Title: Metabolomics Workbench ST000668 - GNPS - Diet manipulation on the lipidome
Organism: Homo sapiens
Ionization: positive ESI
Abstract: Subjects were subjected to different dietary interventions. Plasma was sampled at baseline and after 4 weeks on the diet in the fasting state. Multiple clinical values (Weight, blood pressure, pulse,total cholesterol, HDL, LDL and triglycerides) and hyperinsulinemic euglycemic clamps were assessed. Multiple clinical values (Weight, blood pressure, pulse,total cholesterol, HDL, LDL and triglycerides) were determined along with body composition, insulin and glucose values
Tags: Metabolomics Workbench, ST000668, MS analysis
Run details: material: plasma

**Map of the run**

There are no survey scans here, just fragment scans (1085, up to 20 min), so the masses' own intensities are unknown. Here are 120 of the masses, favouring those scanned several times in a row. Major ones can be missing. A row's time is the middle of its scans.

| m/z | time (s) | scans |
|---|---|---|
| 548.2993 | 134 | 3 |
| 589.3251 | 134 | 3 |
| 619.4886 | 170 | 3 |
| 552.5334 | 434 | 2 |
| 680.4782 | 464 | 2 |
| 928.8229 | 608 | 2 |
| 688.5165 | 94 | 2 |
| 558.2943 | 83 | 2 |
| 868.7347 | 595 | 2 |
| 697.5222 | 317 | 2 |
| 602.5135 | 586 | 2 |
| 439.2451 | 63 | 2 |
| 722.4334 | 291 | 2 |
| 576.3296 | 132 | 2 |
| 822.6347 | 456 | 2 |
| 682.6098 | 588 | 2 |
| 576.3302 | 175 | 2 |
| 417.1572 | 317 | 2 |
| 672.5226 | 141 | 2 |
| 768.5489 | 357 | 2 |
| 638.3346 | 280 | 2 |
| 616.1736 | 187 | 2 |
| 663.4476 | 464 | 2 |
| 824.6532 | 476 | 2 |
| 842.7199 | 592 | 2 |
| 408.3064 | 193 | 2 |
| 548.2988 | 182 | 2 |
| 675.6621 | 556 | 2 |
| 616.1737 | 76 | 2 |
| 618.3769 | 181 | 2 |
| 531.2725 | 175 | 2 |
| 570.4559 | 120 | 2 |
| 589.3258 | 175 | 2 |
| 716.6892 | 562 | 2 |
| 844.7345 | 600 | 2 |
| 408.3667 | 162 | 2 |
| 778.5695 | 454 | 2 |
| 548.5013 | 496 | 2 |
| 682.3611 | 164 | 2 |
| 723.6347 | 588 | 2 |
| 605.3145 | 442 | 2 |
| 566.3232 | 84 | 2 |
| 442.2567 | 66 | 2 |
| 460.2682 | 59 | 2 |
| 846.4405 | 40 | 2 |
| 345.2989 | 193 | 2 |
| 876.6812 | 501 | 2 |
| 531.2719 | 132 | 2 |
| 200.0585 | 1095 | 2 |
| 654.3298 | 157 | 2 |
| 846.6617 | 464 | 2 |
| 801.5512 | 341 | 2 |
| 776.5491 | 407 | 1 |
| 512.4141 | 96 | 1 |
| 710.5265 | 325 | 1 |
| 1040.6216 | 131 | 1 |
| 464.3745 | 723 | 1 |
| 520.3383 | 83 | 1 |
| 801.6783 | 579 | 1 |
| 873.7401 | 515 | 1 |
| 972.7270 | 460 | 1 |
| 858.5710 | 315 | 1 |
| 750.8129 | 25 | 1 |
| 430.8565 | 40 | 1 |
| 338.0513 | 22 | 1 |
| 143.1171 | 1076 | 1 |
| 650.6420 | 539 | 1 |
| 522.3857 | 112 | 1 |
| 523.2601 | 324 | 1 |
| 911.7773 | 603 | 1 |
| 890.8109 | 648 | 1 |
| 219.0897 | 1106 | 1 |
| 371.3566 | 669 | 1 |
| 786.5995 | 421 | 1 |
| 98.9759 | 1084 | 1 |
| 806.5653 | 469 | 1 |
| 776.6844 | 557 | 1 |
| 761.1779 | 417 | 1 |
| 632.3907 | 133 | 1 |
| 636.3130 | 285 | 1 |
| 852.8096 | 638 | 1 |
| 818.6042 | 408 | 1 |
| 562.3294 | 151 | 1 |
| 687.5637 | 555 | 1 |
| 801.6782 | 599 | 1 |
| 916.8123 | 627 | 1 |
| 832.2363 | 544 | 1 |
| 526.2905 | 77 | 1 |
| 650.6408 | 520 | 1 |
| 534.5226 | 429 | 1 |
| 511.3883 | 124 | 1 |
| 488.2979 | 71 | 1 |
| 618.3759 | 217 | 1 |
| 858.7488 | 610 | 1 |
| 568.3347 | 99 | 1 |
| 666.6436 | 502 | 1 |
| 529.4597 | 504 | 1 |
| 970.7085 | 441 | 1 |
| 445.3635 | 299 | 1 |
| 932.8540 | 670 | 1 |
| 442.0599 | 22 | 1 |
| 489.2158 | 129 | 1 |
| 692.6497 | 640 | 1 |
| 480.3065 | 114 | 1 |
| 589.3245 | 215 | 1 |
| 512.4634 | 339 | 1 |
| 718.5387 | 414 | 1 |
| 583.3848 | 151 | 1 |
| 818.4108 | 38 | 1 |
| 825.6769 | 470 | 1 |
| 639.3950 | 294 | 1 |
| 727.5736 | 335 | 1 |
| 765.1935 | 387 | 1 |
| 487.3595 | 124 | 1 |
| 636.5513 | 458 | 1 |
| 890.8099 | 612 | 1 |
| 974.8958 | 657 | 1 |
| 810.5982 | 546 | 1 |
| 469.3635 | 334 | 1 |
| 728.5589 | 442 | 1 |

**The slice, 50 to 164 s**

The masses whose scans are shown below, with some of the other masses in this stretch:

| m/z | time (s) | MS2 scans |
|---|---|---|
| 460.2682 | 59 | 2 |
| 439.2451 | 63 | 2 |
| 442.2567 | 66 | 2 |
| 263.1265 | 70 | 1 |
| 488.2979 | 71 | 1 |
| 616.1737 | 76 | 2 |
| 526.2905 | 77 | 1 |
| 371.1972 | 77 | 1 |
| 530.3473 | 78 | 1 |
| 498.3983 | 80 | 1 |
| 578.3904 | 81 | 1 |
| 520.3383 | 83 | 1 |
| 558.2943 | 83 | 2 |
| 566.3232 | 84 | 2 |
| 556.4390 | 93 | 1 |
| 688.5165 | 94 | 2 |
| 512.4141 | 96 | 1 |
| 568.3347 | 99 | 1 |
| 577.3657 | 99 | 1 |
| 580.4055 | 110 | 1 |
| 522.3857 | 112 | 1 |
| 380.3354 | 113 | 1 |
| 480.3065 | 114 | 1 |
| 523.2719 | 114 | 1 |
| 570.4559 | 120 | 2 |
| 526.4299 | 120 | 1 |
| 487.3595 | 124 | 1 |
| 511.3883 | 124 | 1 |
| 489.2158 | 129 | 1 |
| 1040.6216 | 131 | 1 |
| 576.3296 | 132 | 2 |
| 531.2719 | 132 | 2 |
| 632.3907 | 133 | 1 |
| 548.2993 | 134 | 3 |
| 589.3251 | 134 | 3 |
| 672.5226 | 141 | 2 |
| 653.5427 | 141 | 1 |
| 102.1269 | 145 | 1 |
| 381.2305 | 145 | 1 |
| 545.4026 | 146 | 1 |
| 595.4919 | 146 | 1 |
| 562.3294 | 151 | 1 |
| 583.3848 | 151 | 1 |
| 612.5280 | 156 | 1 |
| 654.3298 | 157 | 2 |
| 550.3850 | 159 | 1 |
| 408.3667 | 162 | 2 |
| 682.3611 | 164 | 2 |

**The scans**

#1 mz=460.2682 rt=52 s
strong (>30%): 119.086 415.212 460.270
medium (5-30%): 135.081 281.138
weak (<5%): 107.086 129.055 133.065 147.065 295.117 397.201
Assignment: Best ion formula, uncertain: C26H38NO6+. (p = 0.59)

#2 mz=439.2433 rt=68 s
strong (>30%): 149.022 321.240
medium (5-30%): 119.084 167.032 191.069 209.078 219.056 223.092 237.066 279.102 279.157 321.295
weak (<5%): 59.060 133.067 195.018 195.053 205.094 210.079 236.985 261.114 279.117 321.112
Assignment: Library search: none. No confident formula.

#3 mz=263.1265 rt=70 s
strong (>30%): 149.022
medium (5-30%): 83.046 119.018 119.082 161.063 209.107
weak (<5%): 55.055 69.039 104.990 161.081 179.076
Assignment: Best ion formula, uncertain: C15H19O4+. May be an in-source fragment. Much of the strong signal is not assigned to this ion.

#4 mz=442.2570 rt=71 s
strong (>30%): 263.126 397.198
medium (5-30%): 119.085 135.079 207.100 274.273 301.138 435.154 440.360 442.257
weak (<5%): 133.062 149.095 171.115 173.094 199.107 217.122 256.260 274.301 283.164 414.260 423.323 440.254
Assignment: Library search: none. No confident formula. Precursor loses C2H7N to 397.198. By mass alone: 119.085 C9H11+.

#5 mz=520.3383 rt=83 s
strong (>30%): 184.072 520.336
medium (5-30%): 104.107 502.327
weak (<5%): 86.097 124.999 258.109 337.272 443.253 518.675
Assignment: Assigned product ions: 502.327 C26H49NO6P+, 184.072 C5H15NO4P+, 124.999 C2H6O4P+, 104.107 C5H14NO+. Lipid: LPC 18:2 (C26H50NO7P, [M+H]+).

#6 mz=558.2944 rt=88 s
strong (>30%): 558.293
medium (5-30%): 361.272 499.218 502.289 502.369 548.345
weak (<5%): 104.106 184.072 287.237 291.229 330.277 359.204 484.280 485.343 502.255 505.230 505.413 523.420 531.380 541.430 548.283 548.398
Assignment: Comes out with scan 5, and the two masses fit one molecule, C26H50NO7P, as [M+H]+ there and [M+K]+ here. That would make the ion C26H50KNO7P+.

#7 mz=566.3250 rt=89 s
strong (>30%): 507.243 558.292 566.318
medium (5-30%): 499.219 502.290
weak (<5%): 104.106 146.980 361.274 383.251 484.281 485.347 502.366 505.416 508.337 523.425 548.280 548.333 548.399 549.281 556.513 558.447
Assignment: Ion formula C28H50NNaO7P+; adduct and structure open.

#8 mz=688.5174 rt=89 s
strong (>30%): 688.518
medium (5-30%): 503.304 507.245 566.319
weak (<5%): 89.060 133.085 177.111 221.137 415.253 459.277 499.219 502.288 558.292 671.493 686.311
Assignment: C34H74NO12+; most likely C34H70O12 as [M+NH4]+. No structure assigned. (p = 0.76). Class: Organooxygen compounds.
Structure candidates for C34H70O12 [M+NH4]+, most likely first:
  CCCCCCCCCCCCOCCOCCOCCOCCOCCOCCOCCOCCOCCOCCOCCO, p=0.15
  CCCCCCCCCCC(C)OCCOCCOCCOCCOCCOCCOCCOCCOCCOCCOCCO (in silico), p=0.03
  not listed, p=0.82

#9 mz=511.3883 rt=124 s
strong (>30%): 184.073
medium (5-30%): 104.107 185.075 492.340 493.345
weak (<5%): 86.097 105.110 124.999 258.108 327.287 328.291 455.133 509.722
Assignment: C25H56N2O6P+; most likely C25H52NO6P as [M+NH4]+. No structure assigned. (p = 0.74)

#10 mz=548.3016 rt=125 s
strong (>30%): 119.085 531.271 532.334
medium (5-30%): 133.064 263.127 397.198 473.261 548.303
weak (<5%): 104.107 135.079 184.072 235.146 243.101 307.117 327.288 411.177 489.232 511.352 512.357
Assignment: C33H42NO6+; most likely C33H38O6 as [M+NH4]+. No structure assigned. This scan alone may not settle the call. (p = 0.77)

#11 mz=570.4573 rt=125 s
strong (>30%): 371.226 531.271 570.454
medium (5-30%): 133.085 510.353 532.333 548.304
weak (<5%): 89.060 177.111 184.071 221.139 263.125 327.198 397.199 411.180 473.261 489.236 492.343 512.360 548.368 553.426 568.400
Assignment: Peaks explained: 553.426 C29H61O9+, 371.226 C16H35O9+, 327.198 C14H31O8+, 177.111 C8H17O4+, 133.085 C6H13O3+, 89.060 C4H9O2+. C29H64NO9+; most likely C29H60O9 as [M+NH4]+. No structure assigned.

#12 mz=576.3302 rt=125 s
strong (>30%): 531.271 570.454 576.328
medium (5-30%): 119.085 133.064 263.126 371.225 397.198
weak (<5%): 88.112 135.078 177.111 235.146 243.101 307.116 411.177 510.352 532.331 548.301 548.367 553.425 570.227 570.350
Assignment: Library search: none. No confident formula. Precursor loses C2H7N to 531.271. By mass alone: 119.085 C9H11+.

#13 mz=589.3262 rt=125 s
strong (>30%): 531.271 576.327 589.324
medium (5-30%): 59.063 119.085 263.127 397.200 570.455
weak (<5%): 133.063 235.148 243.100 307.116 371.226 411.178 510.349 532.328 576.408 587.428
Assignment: Best ion formula, uncertain: C35H45N2O6+. This ion alone may not settle the call.

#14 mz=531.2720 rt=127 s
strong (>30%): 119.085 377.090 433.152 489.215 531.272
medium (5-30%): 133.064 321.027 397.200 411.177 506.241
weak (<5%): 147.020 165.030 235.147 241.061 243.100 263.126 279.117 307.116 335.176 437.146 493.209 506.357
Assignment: Appears at about the same time as scan 10, and together they fit one molecule, C33H38O6, as [M+NH4]+ there and [M+H]+ here. The ion is then C33H39O6+.

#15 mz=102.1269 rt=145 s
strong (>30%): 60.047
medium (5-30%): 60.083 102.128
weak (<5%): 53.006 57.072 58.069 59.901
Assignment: Best ion formula, uncertain: C6H16N+. Much of the strong signal is not assigned to this ion.

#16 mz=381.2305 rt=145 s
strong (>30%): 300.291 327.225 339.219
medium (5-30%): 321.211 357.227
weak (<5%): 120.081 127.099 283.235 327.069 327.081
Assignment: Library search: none. No confident formula. Precursor loses C2H2O to 339.219, C2H4O2 to 321.211.

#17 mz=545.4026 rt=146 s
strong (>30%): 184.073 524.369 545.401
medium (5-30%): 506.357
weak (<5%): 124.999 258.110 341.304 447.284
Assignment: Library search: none. Formula candidates: C30H57O8+ 0.38.

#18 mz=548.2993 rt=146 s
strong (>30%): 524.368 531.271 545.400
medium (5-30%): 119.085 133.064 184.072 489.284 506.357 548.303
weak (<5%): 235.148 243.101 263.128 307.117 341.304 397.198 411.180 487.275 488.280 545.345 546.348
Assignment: Best ion formula, uncertain: C33H42NO6+. This scan alone may not settle the call. Much of the strong signal is not assigned to this ion.

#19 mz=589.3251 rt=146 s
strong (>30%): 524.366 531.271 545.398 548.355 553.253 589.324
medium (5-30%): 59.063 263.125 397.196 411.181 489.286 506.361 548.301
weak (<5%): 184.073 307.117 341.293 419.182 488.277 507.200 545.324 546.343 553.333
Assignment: Best ion formula, uncertain: C35H45N2O6+. This ion alone may not settle the call. Much of the strong signal is not assigned to this ion.

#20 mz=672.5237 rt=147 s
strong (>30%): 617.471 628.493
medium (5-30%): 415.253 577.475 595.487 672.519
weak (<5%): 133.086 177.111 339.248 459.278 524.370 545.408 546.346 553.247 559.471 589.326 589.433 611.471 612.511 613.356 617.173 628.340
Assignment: Best ion formula, uncertain: C34H74NO11+. This scan alone may not settle the call.

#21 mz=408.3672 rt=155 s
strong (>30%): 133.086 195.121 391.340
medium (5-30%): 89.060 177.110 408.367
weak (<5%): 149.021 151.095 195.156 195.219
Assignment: [M+NH4]+ of C22H46O5; a weak lead is 2-[2-[2-(2-tetradecoxyethoxy)ethoxy]ethoxy]ethanol, CCCCCCCCCCCCCCOCCOCCOCCOCCO or something close to it. (p = 0.51) Class: Organooxygen compounds.

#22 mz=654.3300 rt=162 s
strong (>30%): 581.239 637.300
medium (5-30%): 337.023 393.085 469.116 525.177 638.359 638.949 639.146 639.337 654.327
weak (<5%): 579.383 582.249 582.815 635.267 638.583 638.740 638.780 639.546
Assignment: [M+NH4]+ of C33H50O8P2; best candidate, uncertain: CC(C)(C)c1ccc(OP2(=O)OCC3(CO2)COP(=O)(Oc2ccc(C(C)(C)C)cc2C(C)(C)C)OC3)c(C(C)(C)C)c1. (p = 0.63).
Structure candidates for C33H50O8P2 [M+NH4]+, most likely first:
  CC(C)(C)c1ccc(OP2(=O)OCC3(CO2)COP(=O)(Oc2ccc(C(C)(C)C)cc2C(C)(C)C)OC3)c(C(C)(C)C)c1, p=0.63
  not listed, p=0.37

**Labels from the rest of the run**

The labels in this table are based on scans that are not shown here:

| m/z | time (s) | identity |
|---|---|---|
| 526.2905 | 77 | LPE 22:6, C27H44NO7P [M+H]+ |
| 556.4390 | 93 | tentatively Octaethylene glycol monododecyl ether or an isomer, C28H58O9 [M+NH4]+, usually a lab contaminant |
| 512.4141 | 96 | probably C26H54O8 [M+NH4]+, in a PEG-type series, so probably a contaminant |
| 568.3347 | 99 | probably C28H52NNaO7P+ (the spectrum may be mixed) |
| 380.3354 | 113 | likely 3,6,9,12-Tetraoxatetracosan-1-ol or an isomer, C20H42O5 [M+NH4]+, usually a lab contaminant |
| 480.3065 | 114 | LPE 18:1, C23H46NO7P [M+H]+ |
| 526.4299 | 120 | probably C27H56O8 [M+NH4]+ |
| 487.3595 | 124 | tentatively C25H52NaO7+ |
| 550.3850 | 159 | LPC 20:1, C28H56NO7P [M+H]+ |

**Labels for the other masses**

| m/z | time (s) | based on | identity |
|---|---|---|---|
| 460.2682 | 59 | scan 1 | tentatively C26H38NO6+ |
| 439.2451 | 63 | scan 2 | unlabelled |
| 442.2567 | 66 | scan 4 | unlabelled |
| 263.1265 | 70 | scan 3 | tentatively C15H19O4+ (the spectrum may be mixed) |
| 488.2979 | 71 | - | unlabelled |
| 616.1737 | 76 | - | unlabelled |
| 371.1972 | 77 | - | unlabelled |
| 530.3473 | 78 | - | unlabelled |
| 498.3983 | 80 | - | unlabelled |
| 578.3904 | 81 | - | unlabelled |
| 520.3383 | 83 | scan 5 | LPC 18:2, C26H50NO7P [M+H]+ |
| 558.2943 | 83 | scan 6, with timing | probably [M+K]+ of the molecule that gives 520.3383 (LPC 18:2) |
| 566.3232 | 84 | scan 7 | probably C28H50NNaO7P+ |
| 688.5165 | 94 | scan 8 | probably C34H70O12 [M+NH4]+, in a PEG-type series, so probably a contaminant |
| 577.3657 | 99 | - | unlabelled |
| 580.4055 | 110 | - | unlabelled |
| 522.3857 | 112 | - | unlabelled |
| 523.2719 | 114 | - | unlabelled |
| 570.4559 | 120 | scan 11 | probably C29H60O9 [M+NH4]+ |
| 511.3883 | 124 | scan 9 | probably C25H52NO6P [M+NH4]+ |
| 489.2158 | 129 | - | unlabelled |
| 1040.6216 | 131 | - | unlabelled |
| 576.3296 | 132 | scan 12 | unlabelled |
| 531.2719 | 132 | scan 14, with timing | probably [M+H]+ of the molecule that gives 548.2993 (C33H38O6) |
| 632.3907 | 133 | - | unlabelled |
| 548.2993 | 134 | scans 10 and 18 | probably C33H38O6 [M+NH4]+ |
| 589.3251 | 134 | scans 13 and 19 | tentatively C35H45N2O6+ |
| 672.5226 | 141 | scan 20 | tentatively C34H74NO11+ |
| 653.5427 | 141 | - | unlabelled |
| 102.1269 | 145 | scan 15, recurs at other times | tentatively C6H16N+ (the spectrum may be mixed) (perhaps background, or a peak's tail) |
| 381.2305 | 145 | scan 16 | unlabelled |
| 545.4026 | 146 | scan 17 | unlabelled |
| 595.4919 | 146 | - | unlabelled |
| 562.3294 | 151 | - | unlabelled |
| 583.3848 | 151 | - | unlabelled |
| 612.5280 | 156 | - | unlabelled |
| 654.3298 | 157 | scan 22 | tentatively CC(C)(C)c1ccc(OP2(=O)OCC3(CO2)COP(=O)(Oc2ccc(C(C)(C)C)cc2C(C)(C)C)OC3)c(C(C)(C)C)c1, C33H50O8P2 [M+NH4]+, usually a lab contaminant |
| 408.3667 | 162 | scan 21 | tentatively 2-[2-[2-(2-tetradecoxyethoxy)ethoxy]ethoxy]ethanol or an isomer, C22H46O5 [M+NH4]+, usually a lab contaminant |
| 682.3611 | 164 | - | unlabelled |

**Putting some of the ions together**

- At 83 s, 2 masses probably come from one molecule, LPC 18:2 (C26H50NO7P): 520.3383 [M+H]+ and 558.2943 [M+K]+.
- At 134 s, 2 masses probably come from one molecule, C33H38O6: 548.2993 [M+NH4]+ and 531.2719 [M+H]+.